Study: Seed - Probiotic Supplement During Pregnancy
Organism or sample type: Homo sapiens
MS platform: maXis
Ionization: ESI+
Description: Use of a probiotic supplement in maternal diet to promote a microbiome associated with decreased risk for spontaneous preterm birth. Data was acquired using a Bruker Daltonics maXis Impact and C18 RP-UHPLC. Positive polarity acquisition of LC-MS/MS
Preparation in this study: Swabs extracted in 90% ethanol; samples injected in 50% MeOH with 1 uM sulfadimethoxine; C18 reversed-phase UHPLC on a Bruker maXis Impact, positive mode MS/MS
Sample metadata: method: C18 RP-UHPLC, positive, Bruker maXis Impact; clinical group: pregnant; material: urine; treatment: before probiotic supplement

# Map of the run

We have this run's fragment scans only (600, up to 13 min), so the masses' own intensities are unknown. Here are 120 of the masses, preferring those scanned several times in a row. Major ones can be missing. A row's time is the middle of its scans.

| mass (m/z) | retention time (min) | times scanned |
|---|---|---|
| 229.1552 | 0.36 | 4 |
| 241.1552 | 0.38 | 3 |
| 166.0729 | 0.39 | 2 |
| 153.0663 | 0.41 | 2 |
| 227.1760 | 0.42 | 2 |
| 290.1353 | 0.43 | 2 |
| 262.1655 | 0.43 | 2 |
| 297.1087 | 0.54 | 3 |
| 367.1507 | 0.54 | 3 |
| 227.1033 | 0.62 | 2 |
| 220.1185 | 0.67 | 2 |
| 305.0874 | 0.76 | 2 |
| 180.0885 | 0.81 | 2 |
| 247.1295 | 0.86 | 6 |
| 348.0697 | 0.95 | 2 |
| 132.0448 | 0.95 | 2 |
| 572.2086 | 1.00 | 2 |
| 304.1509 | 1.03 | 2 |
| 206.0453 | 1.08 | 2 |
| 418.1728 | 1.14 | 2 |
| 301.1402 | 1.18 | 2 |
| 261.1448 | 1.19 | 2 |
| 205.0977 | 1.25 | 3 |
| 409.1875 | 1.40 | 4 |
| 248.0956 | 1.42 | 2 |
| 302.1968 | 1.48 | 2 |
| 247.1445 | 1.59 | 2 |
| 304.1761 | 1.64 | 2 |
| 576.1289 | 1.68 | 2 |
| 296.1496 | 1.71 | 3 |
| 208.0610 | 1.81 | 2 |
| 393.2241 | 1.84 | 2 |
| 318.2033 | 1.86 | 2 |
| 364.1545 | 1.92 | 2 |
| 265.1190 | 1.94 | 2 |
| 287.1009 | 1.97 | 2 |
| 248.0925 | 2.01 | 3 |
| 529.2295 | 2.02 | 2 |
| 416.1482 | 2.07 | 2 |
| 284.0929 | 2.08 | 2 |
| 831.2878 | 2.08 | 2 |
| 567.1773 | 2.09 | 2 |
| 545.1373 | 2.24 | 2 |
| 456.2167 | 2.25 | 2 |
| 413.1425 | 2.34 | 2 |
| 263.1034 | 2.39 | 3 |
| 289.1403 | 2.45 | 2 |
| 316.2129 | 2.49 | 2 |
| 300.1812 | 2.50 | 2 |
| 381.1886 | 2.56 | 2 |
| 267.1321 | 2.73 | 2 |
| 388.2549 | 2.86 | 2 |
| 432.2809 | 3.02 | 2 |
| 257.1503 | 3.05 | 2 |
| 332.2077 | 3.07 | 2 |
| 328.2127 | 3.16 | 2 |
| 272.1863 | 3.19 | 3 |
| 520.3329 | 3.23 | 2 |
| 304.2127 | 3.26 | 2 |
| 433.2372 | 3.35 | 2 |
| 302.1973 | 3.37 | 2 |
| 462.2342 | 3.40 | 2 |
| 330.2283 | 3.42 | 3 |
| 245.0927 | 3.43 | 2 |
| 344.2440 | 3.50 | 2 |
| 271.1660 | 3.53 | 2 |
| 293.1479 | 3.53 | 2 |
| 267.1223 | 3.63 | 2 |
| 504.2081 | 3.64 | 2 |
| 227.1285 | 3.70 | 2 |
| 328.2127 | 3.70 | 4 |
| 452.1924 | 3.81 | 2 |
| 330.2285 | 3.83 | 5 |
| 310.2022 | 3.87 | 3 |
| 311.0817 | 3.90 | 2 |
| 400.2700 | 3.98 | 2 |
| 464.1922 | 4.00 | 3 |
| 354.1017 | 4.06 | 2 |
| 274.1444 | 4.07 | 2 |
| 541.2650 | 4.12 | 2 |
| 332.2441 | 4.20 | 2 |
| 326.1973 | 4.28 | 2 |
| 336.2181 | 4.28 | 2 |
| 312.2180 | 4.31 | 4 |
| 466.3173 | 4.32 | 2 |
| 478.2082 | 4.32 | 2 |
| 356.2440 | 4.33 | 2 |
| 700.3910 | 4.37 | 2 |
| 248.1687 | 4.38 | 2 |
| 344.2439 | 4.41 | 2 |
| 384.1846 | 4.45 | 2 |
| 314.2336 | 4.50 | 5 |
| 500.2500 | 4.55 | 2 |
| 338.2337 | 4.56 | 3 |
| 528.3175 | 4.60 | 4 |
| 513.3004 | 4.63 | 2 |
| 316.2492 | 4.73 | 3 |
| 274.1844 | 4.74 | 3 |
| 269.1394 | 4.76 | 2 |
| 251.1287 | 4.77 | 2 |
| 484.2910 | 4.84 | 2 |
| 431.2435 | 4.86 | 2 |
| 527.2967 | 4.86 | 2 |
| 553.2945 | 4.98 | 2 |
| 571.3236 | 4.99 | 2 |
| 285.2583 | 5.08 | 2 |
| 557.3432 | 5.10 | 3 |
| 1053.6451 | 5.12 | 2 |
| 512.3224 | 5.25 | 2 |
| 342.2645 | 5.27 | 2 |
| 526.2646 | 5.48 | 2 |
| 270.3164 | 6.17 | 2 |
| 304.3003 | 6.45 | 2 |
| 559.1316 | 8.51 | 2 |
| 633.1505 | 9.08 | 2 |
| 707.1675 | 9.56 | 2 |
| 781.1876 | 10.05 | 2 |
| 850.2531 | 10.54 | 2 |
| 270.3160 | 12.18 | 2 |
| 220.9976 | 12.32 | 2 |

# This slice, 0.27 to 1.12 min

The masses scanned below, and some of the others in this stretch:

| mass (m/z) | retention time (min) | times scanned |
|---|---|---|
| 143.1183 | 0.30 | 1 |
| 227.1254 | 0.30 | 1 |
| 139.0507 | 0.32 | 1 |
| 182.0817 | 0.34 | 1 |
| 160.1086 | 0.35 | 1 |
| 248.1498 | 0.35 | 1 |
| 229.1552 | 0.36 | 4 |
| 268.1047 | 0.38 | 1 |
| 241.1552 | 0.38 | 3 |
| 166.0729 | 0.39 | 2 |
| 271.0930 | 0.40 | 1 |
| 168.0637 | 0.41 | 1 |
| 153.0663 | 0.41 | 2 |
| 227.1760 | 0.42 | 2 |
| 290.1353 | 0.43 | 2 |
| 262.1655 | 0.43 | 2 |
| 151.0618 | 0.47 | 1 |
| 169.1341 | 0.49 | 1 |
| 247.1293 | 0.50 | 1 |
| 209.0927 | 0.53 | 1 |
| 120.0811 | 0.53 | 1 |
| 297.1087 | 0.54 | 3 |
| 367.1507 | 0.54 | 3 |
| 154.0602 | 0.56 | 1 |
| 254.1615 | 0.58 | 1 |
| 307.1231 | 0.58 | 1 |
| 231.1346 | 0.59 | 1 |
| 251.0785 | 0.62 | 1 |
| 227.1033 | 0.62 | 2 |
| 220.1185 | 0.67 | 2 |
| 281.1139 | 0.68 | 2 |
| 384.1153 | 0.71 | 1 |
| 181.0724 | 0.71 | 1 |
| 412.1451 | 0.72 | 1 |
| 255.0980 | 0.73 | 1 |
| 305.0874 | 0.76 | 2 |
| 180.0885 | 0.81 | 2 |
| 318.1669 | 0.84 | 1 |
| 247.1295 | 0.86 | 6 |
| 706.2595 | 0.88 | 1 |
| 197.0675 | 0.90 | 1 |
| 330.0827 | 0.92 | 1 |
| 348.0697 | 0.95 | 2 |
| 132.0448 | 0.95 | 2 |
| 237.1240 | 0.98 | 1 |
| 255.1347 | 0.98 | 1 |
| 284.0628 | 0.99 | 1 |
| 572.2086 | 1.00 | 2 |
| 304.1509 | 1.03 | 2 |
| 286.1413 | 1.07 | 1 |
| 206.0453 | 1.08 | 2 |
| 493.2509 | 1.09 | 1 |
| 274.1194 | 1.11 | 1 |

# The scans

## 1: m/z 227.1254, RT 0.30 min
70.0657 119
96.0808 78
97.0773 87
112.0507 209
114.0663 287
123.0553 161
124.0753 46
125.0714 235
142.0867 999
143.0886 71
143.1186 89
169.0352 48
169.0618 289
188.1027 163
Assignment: The ion is C8H15N6O2+. A better scan would help confirm this.
Assigned peaks: m/z 125.0714 C6H9N2O+ (loss of C2H6N4O); m/z 123.0553 C6H7N2O+ (loss of C2H8N4O); m/z 114.0663 C4H8N3O+ (loss of C4H7N3O); m/z 112.0507 C4H6N3O+ (loss of C4H9N3O); m/z 97.0773 C5H9N2+ (loss of C3H6N4O2); m/z 70.0657 C4H8N+ (loss of C4H7N5O2)

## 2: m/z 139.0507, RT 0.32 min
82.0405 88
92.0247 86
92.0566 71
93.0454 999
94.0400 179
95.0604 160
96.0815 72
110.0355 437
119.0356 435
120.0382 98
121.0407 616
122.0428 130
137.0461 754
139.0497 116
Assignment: Likely Urocanic acid, O=C(O)C=Cc1cnc[nH]1 (C6H6N2O2, [M+H]+).

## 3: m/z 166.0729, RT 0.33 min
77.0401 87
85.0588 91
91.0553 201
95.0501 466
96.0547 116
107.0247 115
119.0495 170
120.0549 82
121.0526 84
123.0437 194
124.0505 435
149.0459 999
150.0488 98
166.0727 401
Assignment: Likely formula C6H7N5O ([M+H]+, ion C6H8N5O+). Likely class: Imidazopyrimidines.
Assigned peaks: m/z 166.0727 C6H8N5O+ (precursor); m/z 149.0459 C6H5N4O+ (loss of NH3); m/z 124.0505 C5H6N3O+ (loss of CH2N2); m/z 123.0437 C5H5N3O+•; m/z 107.0247 C5H3N2O+ (loss of CH5N3)
Candidates for C6H7N5O [M+H]+, with the chance of each: 7-MeG, Cn1cnc2nc(N)nc(O)c21, p=35%; 1-Methylguanine, Cn1c(N)nc2nc[nH]c2c1=O, p=5%; other, p=60%

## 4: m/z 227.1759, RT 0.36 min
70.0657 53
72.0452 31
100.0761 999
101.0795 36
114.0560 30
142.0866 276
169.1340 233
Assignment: Likely formula C12H22N2O2 ([M+H]+, ion C12H23N2O2+).
Assigned peaks: m/z 169.1340 C9H17N2O+ (loss of C3H6O); m/z 142.0866 C7H12NO2+ (loss of C5H11N); m/z 100.0761 C5H10NO+ (loss of C7H13NO); m/z 70.0657 C4H8N+ (loss of C8H15NO2)

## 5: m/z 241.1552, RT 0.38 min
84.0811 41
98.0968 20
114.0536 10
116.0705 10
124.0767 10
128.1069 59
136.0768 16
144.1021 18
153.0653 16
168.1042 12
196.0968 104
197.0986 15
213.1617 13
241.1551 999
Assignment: The ion is C12H21N2O3+.
Assigned peaks: m/z 241.1551 C12H21N2O3+ (precursor); m/z 196.0968 C10H14NO3+ (loss of C2H7N); m/z 144.1021 C7H14NO2+ (loss of C5H7NO); m/z 136.0768 C8H10NO+ (loss of C4H11NO2); m/z 128.1069 C7H14NO+ (loss of C5H7NO2); m/z 124.0767 C7H10NO+ (loss of C5H11NO2); m/z 116.0705 C5H10NO2+ (loss of C7H11NO); m/z 98.0968 C6H12N+ (loss of C6H9NO3); m/z 84.0811 C5H10N+ (loss of C7H11NO3)

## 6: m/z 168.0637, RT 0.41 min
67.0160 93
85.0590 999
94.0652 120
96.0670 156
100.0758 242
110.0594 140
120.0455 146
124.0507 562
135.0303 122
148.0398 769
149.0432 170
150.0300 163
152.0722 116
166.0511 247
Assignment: The ion is C6H11NNaO3+. This ion alone may not settle the call. Some main peaks are unassigned, so the spectrum may be mixed.

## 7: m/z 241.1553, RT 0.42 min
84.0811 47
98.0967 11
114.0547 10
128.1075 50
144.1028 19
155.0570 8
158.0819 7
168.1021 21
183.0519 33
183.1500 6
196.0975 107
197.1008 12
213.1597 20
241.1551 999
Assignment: The ion is C12H21N2O3+.
Assigned peaks: m/z 241.1551 C12H21N2O3+ (precursor); m/z 213.1597 C11H21N2O2+ (loss of CO); m/z 196.0975 C10H14NO3+ (loss of C2H7N); m/z 183.1500 C10H19N2O+ (loss of C2H2O2); m/z 168.1021 C9H14NO2+ (loss of C3H7NO); m/z 158.0819 C7H12NO3+ (loss of C5H9N); m/z 144.1028 C7H14NO2+ (loss of C5H7NO); m/z 128.1075 C7H14NO+ (loss of C5H7NO2); m/z 114.0547 C5H8NO2+ (loss of C7H13NO); m/z 98.0967 C6H12N+ (loss of C6H9NO3); m/z 84.0811 C5H10N+ (loss of C7H11NO3)

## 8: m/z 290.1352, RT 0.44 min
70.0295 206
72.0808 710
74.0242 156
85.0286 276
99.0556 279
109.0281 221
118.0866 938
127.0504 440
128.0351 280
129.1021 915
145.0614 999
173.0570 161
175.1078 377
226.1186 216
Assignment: Likely formula C11H19N3O6 ([M+H]+, ion C11H20N3O6+).
Assigned peaks: m/z 226.1186 C10H16N3O3+ (loss of CH2O2 + H2O); m/z 175.1078 C7H15N2O3+ (loss of C4H5NO3); m/z 173.0570 C6H9N2O4+ (loss of C5H11NO2); m/z 145.0614 C5H9N2O3+ (loss of C6H11NO3); m/z 129.1021 C6H13N2O+ (loss of C5H7NO5); m/z 128.0351 C5H6NO3+ (loss of C6H14N2O3); m/z 127.0504 C5H7N2O2+ (loss of C6H13NO4); m/z 118.0866 C5H12NO2+ (loss of C6H8N2O4); m/z 109.0281 C6H5O2+ (loss of C5H15N3O4); m/z 99.0556 C4H7N2O+ (loss of C7H13NO5); m/z 85.0286 C4H5O2+; m/z 74.0242 C2H4NO2+; m/z 72.0808 C4H10N+; m/z 70.0295 C3H4NO+
Candidates for C11H19N3O6 [M+H]+, with the chance of each: Asp-Gly-Val, CC(C)C(NC(=O)CNC(=O)C(N)CC(=O)O)C(=O)O, p=10%; CC(C)C(NC(=O)CNC(=O)CC(N)C(=O)O)C(=O)O (in silico), p=7%; other, p=83%

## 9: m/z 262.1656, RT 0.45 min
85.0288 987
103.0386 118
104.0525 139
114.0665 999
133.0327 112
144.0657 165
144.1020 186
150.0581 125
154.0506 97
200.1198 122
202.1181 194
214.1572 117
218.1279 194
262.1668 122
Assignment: acylcarnitine; CAR 5:0;O; C12H23NO5; [M+H]+.
Assigned peaks: m/z 144.1020 C7H14NO2+ (loss of C5H10O3); m/z 144.0657 C6H10NO3+ (loss of C6H14O2); m/z 103.0386 C4H7O3+ (loss of C8H17NO2); m/z 85.0288 C4H5O2+ (loss of C8H19NO3)

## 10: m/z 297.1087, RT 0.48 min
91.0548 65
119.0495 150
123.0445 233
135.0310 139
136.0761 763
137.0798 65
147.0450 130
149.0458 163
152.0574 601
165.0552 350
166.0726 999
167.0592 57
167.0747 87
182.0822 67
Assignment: Best ion formula, uncertain: C13H17N2O6+.
Assigned peaks: m/z 182.0822 C9H12NO3+ (loss of C4H5NO3); m/z 166.0726 C5H12NO5+ (loss of C8H5NO); m/z 165.0552 C9H9O3+ (loss of C4H8N2O3); m/z 149.0458 C5H9O5+ (loss of C8H8N2O); m/z 147.0450 C9H7O2+ (loss of C4H10N2O4); m/z 136.0761 C8H10NO+ (loss of C5H7NO5); m/z 135.0310 C7H5NO2+•; m/z 123.0445 C7H7O2+ (loss of C6H10N2O4); m/z 119.0495 C8H7O+ (loss of C5H10N2O5); m/z 91.0548 C7H7+
Candidates for C13H16N2O6 [M+H]+, with the chance of each: NC(CC(=O)NC(Cc1ccc(O)cc1)C(=O)O)C(=O)O, p=21%; Aspartyltyrosine, NC(CC(=O)O)C(=O)NC(Cc1ccc(O)cc1)C(=O)O, p=16%; other, p=63%

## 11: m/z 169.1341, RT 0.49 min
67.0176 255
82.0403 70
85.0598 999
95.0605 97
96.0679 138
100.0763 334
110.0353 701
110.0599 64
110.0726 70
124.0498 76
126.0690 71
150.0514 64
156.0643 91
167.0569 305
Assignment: Best ion formula, uncertain: C9H17N2O+. Possibly formed in the source. Some main peaks are unassigned, so the spectrum may be mixed.

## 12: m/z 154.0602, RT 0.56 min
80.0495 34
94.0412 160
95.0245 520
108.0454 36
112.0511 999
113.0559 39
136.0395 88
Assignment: By mass alone: 112.0511 C4H6N3O+, 95.0245 C4H3N2O+.

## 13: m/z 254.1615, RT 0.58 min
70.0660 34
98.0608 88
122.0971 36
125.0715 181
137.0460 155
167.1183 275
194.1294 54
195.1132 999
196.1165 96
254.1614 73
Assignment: Tentatively Verpacamide A, NC(N)=NCCCC1NC(=O)C2CCCN2C1=O or a related isomer (C11H19N5O2, [M+H]+). Likely class: Carboxylic acids and derivatives.
Assigned peaks: m/z 254.1614 C11H20N5O2+ (precursor); m/z 195.1132 C10H15N2O2+ (loss of CH5N3); m/z 194.1294 C10H16N3O+ (loss of CH4N2O); m/z 167.1183 C9H15N2O+ (loss of C2H5N3O); m/z 137.0460 C5H5N4O+ (loss of C6H15NO); m/z 125.0715 C6H9N2O+ (loss of C5H11N3O); m/z 98.0608 C5H8NO+ (loss of C6H12N4O)

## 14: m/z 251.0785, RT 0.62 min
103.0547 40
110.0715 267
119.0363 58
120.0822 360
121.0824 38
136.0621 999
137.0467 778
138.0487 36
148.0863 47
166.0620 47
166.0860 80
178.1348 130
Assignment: By mass alone: 110.0715 C5H8N3+.

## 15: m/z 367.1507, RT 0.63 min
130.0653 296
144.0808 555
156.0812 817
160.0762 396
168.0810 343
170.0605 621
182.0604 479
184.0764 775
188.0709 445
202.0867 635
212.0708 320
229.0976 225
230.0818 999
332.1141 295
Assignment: Level 3: C17H22N2O7 | [M+H]+ | 1-beta-D-Glucopyranosyl-L-tryptophan or isomer | NC(Cc1cn(C2OC(CO)C(O)C(O)C2O)c2ccccc12)C(=O)O. Compound class: Nucleosides, nucleotides, and analogues / Nucleoside and nucleotide analogues.
Assigned peaks: m/z 332.1141 C17H18NO6+ (loss of H2O + NH3); m/z 230.0818 C13H12NO3+ (loss of C4H11NO4); m/z 229.0976 C13H13N2O2+ (loss of C4H10O5); m/z 202.0867 C12H12NO2+ (loss of C5H11NO5); m/z 188.0709 C11H10NO2+ (loss of C6H13NO5); m/z 184.0764 C12H10NO+ (loss of C5H13NO6); m/z 182.0604 C12H8NO+; m/z 170.0605 C11H8NO+ (loss of C6H15NO6); m/z 168.0810 C12H10N+ (loss of C5H13NO7); m/z 160.0762 C10H10NO+; m/z 156.0812 C11H10N+; m/z 144.0808 C10H10N+; m/z 130.0653 C9H8N+

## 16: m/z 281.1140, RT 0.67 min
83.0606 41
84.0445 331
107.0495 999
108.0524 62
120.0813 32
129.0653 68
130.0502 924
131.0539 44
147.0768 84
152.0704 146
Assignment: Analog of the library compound (NC(=O)CCC(NC(=O)CCc1ccccc1)C(=O)O); mass difference +1.9793, +O -CH2. Formula C13H16N2O5, [M+H]+. The scaffold is a hypothesis.
Assigned peaks: m/z 152.0704 C8H10NO2+ (loss of C5H7NO3); m/z 147.0768 C5H11N2O3+ (loss of C8H6O2); m/z 130.0502 C5H8NO3+ (loss of C8H9NO2); m/z 129.0653 C5H9N2O2+ (loss of C8H8O3); m/z 107.0495 C7H7O+ (loss of C6H10N2O4); m/z 84.0445 C4H6NO+ (loss of C9H11NO4); m/z 83.0606 C4H7N2+ (loss of C9H10O5)

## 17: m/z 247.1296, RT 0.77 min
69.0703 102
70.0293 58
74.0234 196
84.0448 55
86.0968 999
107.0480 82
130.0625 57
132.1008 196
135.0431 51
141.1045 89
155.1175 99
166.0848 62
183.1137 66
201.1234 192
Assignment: Likely formula C10H18N2O5 ([M+H]+, ion C10H19N2O5+).
Assigned peaks: m/z 201.1234 C9H17N2O3+ (loss of CH2O2); m/z 183.1137 C9H15N2O2+ (loss of CH2O2 + H2O); m/z 155.1175 C8H15N2O+ (loss of C2H4O4); m/z 86.0968 C5H12N+ (loss of C5H7NO5); m/z 84.0448 C4H6NO+ (loss of C6H13NO4); m/z 74.0234 C2H4NO2+ (loss of C8H15NO3); m/z 70.0293 C3H4NO+ (loss of C7H15NO4); m/z 69.0703 C5H9+ (loss of C5H10N2O5)
Candidates for C10H18N2O5 [M+H]+, with the chance of each: beta-Aspartylleucine, CC(C)CC(NC(=O)CC(N)C(=O)O)C(=O)O, p=43%; Asp-Ile, CCC(C)C(NC(=O)C(N)CC(=O)O)C(=O)O, p=3%; other, p=54%

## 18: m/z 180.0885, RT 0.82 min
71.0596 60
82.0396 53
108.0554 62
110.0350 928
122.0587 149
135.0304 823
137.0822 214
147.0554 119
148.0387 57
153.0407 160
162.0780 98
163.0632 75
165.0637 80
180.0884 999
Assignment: Likely formula C7H9N5O ([M+H]+, ion C7H10N5O+). Likely class: Imidazopyrimidines.
Assigned peaks: m/z 180.0884 C7H10N5O+ (precursor); m/z 162.0780 C7H8N5+ (loss of H2O); m/z 147.0554 C6H5N5+•; m/z 137.0822 C6H9N4+ (loss of HNCO); m/z 135.0304 C5H3N4O+ (loss of C2H7N); m/z 122.0587 C5H6N4+•; m/z 110.0350 C4H4N3O+ (loss of C3H6N2); m/z 108.0554 C5H6N3+ (loss of C2H4N2O); m/z 82.0396 C3H4N3+ (loss of C4H6N2O)
Candidates for C7H9N5O [M+H]+, with the chance of each: CN(C)c1nc2nc[nH]c2c(=O)[nH]1, p=32%; other, p=68%

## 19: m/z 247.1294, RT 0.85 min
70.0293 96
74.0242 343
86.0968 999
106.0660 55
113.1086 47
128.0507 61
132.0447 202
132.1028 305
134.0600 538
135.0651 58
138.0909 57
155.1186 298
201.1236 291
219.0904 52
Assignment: Likely formula C10H18N2O5 ([M+H]+, ion C10H19N2O5+).
Assigned peaks: m/z 201.1236 C9H17N2O3+ (loss of CH2O2); m/z 155.1186 C8H15N2O+ (loss of C2H4O4); m/z 138.0909 C8H12NO+ (loss of C2H7NO4); m/z 134.0600 C8H8NO+; m/z 132.1028 C6H14NO2+ (loss of C4H5NO3); m/z 132.0447 C8H6NO+; m/z 128.0507 C9H6N+; m/z 113.1086 C6H13N2+ (loss of C4H6O5); m/z 106.0660 C7H8N+; m/z 86.0968 C5H12N+ (loss of C5H7NO5); m/z 74.0242 C2H4NO2+ (loss of C8H15NO3); m/z 70.0293 C3H4NO+ (loss of C7H15NO4)
Candidates for C10H18N2O5 [M+H]+, with the chance of each: beta-Aspartylleucine, CC(C)CC(NC(=O)CC(N)C(=O)O)C(=O)O, p=45%; other, p=55%

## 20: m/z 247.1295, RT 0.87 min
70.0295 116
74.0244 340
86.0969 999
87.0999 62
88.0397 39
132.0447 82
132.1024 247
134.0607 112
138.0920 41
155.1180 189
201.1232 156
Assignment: Likely formula C10H18N2O5 ([M+H]+, ion C10H19N2O5+).
Assigned peaks: m/z 201.1232 C9H17N2O3+ (loss of CH2O2); m/z 155.1180 C8H15N2O+ (loss of C2H4O4); m/z 138.0920 C8H12NO+ (loss of C2H7NO4); m/z 134.0607 C8H8NO+; m/z 132.1024 C6H14NO2+ (loss of C4H5NO3); m/z 132.0447 C8H6NO+; m/z 86.0969 C5H12N+ (loss of C5H7NO5); m/z 74.0244 C2H4NO2+ (loss of C8H15NO3); m/z 70.0295 C3H4NO+ (loss of C7H15NO4)
Candidates for C10H18N2O5 [M+H]+, with the chance of each: beta-Aspartylleucine, CC(C)CC(NC(=O)CC(N)C(=O)O)C(=O)O, p=43%; Asp-Ile, CCC(C)C(NC(=O)C(N)CC(=O)O)C(=O)O, p=3%; other, p=54%

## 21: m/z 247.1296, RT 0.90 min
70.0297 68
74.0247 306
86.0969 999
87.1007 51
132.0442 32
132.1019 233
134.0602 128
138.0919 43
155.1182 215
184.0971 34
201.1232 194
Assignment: Likely formula C10H18N2O5 ([M+H]+, ion C10H19N2O5+).
Assigned peaks: m/z 201.1232 C9H17N2O3+ (loss of CH2O2); m/z 155.1182 C8H15N2O+ (loss of C2H4O4); m/z 138.0919 C8H12NO+ (loss of C2H7NO4); m/z 134.0602 C8H8NO+; m/z 132.1019 C6H14NO2+ (loss of C4H5NO3); m/z 86.0969 C5H12N+ (loss of C5H7NO5); m/z 74.0247 C2H4NO2+ (loss of C8H15NO3); m/z 70.0297 C3H4NO+ (loss of C7H15NO4)
Candidates for C10H18N2O5 [M+H]+, with the chance of each: beta-Aspartylleucine, CC(C)CC(NC(=O)CC(N)C(=O)O)C(=O)O, p=43%; Asp-Ile, CCC(C)C(NC(=O)C(N)CC(=O)O)C(=O)O, p=3%; other, p=54%

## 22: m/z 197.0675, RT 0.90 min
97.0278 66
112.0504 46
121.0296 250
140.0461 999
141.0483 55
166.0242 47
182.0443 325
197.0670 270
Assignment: C7H8N4O3, [M+H]+: 1,7-dimethyluric acid or an isomer (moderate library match). n1(C)c(=O)[nH]c2[nH]c(=O)n(C)c(=O)c21. (Organoheterocyclic compounds > Imidazopyrimidines).
Assigned peaks: m/z 197.0670 C7H9N4O3+ (precursor); m/z 182.0443 C6H6N4O3+•; m/z 140.0461 C5H6N3O2+ (loss of C2H3NO); m/z 112.0504 C4H6N3O+ (loss of C3H3NO2)

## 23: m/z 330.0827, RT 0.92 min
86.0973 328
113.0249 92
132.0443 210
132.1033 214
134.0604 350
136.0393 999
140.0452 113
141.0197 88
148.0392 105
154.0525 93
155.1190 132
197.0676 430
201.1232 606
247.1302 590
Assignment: Best ion formula, uncertain: C13H16NO9+.

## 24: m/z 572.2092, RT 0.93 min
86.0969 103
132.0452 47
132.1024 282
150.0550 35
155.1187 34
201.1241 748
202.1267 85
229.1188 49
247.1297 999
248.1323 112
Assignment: By mass alone: 132.1024 C6H14NO2+, 86.0969 C5H12N+.

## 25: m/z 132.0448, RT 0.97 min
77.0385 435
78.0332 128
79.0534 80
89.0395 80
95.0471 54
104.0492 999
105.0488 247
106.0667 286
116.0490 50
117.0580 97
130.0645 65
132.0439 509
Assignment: Best ion formula, uncertain: C8H6NO+. The call may need more than this one scan.
Assigned peaks: m/z 132.0439 C8H6NO+ (precursor); m/z 104.0492 C7H6N+ (loss of CO); m/z 89.0395 C7H5+ (loss of HNCO); m/z 78.0332 C5H4N+ (loss of C3H2O); m/z 77.0385 C6H5+ (loss of C2HNO)
Candidates for C8H5NO [M+H]+, with the chance of each: 4-cyanobenzaldehyde, N#Cc1ccc(C=O)cc1, p=7%; indol-5-one, O=C1C=CC2=NC=CC2=C1, p=3%; other, p=90%

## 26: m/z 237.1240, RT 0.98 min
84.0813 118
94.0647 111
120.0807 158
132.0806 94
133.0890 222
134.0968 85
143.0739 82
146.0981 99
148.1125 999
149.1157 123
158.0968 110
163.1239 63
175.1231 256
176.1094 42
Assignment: The ion is C12H17N2O3+.
Assigned peaks: m/z 175.1231 C11H15N2+ (loss of CH2O3); m/z 163.1239 C10H15N2+ (loss of C2H2O3); m/z 158.0968 C11H12N+ (loss of CH5NO3); m/z 148.1125 C10H14N+ (loss of C2H3NO3); m/z 134.0968 C9H12N+ (loss of C3H5NO3); m/z 133.0890 C9H11N+•; m/z 132.0806 C9H10N+ (loss of C3H7NO3); m/z 120.0807 C8H10N+ (loss of C4H7NO3); m/z 94.0647 C6H8N+ (loss of C6H9NO3); m/z 84.0813 C5H10N+ (loss of C7H7NO3)

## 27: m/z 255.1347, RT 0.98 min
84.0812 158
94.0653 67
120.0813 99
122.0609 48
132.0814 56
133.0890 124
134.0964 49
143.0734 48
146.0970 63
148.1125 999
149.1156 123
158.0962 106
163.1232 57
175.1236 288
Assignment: Likely formula C12H18N2O4 ([M+H]+, ion C12H19N2O4+).
Assigned peaks: m/z 175.1236 C11H15N2+ (loss of CH4O4); m/z 163.1232 C10H15N2+ (loss of C2H4O4); m/z 158.0962 C11H12N+; m/z 148.1125 C10H14N+ (loss of C2H5NO4); m/z 146.0970 C10H12N+ (loss of C2H7NO4); m/z 134.0964 C9H12N+ (loss of C3H7NO4); m/z 133.0890 C9H11N+•; m/z 132.0814 C9H10N+ (loss of C3H9NO4); m/z 122.0609 C7H8NO+ (loss of C5H11NO3); m/z 120.0813 C8H10N+ (loss of C4H9NO4); m/z 94.0653 C6H8N+ (loss of C6H11NO4); m/z 84.0812 C5H10N+ (loss of C7H9NO4)

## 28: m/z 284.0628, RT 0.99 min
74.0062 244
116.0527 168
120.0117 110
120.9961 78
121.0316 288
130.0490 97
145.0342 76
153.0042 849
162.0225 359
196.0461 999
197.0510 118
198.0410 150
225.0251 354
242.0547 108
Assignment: Likely formula C9H17NO5S2 ([M+H]+, ion C9H18NO5S2+). Likely class: Carboxylic acids and derivatives.
Assigned peaks: m/z 225.0251 C7H13O4S2+ (loss of C2H5NO); m/z 196.0461 C6H14NO2S2+ (loss of C3H4O3); m/z 162.0225 C5H8NO3S+ (loss of C4H10O2S); m/z 153.0042 C4H9O2S2+ (loss of C5H9NO3); m/z 121.0316 C4H9O2S+ (loss of C5H9NO3S); m/z 120.9961 C3H5O3S+ (loss of C6H13NO2S); m/z 120.0117 C3H6NO2S+ (loss of C6H12O3S); m/z 116.0527 C5H10NS+ (loss of C4H8O5S); m/z 74.0062 C2H4NS+
Candidates for C9H17NO5S2 [M+H]+, with the chance of each: CC(=O)NC(CSCCCS(C)(=O)=O)C(=O)O (in silico), p=17%; other, p=83%

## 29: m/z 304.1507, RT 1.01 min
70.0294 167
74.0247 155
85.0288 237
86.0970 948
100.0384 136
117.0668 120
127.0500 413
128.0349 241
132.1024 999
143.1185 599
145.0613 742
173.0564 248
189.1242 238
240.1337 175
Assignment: Likely formula C12H21N3O6 ([M+H]+, ion C12H22N3O6+). Likely class: Polypeptides.
Assigned peaks: m/z 189.1242 C8H17N2O3+ (loss of C4H5NO3); m/z 173.0564 C6H9N2O4+ (loss of C6H13NO2); m/z 145.0613 C5H9N2O3+ (loss of C7H13NO3); m/z 143.1185 C7H15N2O+ (loss of C5H7NO5); m/z 132.1024 C6H14NO2+ (loss of C6H8N2O4); m/z 128.0349 C5H6NO3+ (loss of C7H16N2O3); m/z 127.0500 C5H7N2O2+ (loss of C7H15NO4); m/z 117.0668 C4H9N2O2+ (loss of C8H13NO4); m/z 86.0970 C5H12N+; m/z 85.0288 C4H5O2+; m/z 74.0247 C2H4NO2+; m/z 70.0294 C3H4NO+
Candidates for C12H21N3O6 [M+H]+, with the chance of each: Asp-Gly-Leu, CC(C)CC(NC(=O)CNC(=O)C(N)CC(=O)O)C(=O)O, p=16%; Asp-Gly-Ile, CCC(C)C(NC(=O)CNC(=O)C(N)CC(=O)O)C(=O)O, p=9%; other, p=75%

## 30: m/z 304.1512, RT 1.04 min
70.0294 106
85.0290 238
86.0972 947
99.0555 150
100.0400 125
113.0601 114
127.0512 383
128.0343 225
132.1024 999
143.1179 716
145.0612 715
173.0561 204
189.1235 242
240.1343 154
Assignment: Likely formula C12H21N3O6 ([M+H]+, ion C12H22N3O6+). Likely class: Polypeptides.
Assigned peaks: m/z 240.1343 C11H18N3O3+ (loss of CH2O2 + H2O); m/z 189.1235 C8H17N2O3+ (loss of C4H5NO3); m/z 173.0561 C6H9N2O4+ (loss of C6H13NO2); m/z 145.0612 C5H9N2O3+ (loss of C7H13NO3); m/z 143.1179 C7H15N2O+ (loss of C5H7NO5); m/z 132.1024 C6H14NO2+ (loss of C6H8N2O4); m/z 128.0343 C5H6NO3+ (loss of C7H16N2O3); m/z 127.0512 C5H7N2O2+ (loss of C7H15NO4); m/z 113.0601 C6H9O2+ (loss of C6H13N3O4); m/z 100.0400 C4H6NO2+; m/z 99.0555 C4H7N2O+; m/z 86.0972 C5H12N+; m/z 85.0290 C4H5O2+; m/z 70.0294 C3H4NO+
Candidates for C12H21N3O6 [M+H]+, with the chance of each: Asp-Gly-Leu, CC(C)CC(NC(=O)CNC(=O)C(N)CC(=O)O)C(=O)O, p=16%; Asp-Gly-Ile, CCC(C)C(NC(=O)CNC(=O)C(N)CC(=O)O)C(=O)O, p=9%; other, p=75%

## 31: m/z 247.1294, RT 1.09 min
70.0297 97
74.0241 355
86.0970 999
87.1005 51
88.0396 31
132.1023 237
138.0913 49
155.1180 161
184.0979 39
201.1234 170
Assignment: Likely formula C10H18N2O5 ([M+H]+, ion C10H19N2O5+).
Assigned peaks: m/z 201.1234 C9H17N2O3+ (loss of CH2O2); m/z 155.1180 C8H15N2O+ (loss of C2H4O4); m/z 138.0913 C8H12NO+ (loss of C2H7NO4); m/z 132.1023 C6H14NO2+ (loss of C4H5NO3); m/z 86.0970 C5H12N+ (loss of C5H7NO5); m/z 74.0241 C2H4NO2+ (loss of C8H15NO3); m/z 70.0297 C3H4NO+ (loss of C7H15NO4)
Candidates for C10H18N2O5 [M+H]+, with the chance of each: beta-Aspartylleucine, CC(C)CC(NC(=O)CC(N)C(=O)O)C(=O)O, p=43%; Asp-Ile, CCC(C)C(NC(=O)C(N)CC(=O)O)C(=O)O, p=3%; other, p=54%

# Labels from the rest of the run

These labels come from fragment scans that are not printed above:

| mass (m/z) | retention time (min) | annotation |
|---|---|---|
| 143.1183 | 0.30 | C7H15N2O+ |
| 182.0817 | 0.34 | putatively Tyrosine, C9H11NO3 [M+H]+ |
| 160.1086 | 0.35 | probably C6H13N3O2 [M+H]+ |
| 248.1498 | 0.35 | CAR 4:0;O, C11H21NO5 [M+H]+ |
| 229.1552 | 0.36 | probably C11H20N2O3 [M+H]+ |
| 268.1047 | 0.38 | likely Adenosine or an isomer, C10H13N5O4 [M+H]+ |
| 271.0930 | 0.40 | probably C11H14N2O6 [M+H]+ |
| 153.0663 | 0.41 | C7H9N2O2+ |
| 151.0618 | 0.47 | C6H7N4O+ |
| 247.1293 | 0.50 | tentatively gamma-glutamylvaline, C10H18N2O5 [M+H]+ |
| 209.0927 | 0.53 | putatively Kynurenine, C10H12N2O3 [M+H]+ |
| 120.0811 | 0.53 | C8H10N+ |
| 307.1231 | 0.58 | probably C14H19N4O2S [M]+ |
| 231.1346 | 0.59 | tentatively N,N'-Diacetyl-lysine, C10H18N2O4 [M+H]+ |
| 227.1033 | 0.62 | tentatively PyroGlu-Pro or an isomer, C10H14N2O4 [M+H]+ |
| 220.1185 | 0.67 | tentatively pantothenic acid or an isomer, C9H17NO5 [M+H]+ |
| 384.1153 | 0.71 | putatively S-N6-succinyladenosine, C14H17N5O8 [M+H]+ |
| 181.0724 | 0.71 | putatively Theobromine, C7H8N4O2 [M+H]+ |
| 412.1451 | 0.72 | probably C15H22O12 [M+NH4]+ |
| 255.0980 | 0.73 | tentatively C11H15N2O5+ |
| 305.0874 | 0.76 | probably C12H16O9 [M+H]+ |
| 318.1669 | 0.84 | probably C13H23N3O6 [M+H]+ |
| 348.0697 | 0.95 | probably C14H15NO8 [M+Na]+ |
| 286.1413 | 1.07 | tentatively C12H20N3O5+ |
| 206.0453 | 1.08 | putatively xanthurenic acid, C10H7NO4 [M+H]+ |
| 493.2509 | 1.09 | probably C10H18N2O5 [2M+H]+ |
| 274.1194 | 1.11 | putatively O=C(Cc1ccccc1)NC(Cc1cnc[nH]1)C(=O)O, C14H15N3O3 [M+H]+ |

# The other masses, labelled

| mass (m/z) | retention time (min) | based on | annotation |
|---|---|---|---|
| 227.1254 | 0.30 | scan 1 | probably C8H15N6O2+ |
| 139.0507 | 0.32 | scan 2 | likely Urocanic acid, C6H6N2O2 [M+H]+ |
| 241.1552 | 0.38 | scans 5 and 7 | C12H21N2O3+ |
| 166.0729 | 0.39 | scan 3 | probably C6H7N5O [M+H]+ |
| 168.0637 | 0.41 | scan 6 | probably C6H11NNaO3+ (the spectrum may be mixed) |
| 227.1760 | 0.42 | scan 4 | probably C12H22N2O2 [M+H]+ |
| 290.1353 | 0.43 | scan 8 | probably C11H19N3O6 [M+H]+ |
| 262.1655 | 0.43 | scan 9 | CAR 5:0;O, C12H23NO5 [M+H]+ |
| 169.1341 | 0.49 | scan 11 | tentatively C9H17N2O+ (the spectrum may be mixed) |
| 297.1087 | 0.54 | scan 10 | tentatively C13H17N2O6+ |
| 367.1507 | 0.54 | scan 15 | tentatively 1-beta-D-Glucopyranosyl-L-tryptophan or an isomer, C17H22N2O7 [M+H]+ |
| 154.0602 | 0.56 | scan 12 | unassigned |
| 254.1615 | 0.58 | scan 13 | tentatively Verpacamide A or an isomer, C11H19N5O2 [M+H]+ |
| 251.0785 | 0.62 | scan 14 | unassigned |
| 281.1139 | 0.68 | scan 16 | probably C13H16N2O5 [M+H]+ |
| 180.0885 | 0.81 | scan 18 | probably C7H9N5O [M+H]+ |
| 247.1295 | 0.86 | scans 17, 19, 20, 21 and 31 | probably C10H18N2O5 [M+H]+ |
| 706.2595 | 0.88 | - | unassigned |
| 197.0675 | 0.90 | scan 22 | tentatively 1,7-dimethyluric acid or an isomer, C7H8N4O3 [M+H]+ |
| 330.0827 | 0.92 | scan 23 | tentatively C13H16NO9+ |
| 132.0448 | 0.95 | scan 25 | tentatively C8H6NO+ |
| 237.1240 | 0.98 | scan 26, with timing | probably [M+H-H2O]+ of the molecule that gives 255.1347 (C12H18N2O4) |
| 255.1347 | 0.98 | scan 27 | probably C12H18N2O4 [M+H]+ |
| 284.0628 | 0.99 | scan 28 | probably C9H17NO5S2 [M+H]+ |
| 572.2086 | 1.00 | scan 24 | unassigned |
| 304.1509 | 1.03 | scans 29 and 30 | probably C12H21N3O6 [M+H]+ |

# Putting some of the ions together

- At 0.98 min, 2 masses probably come from one molecule, C12H18N2O4: 255.1347 [M+H]+ and 237.1240 [M+H-H2O]+.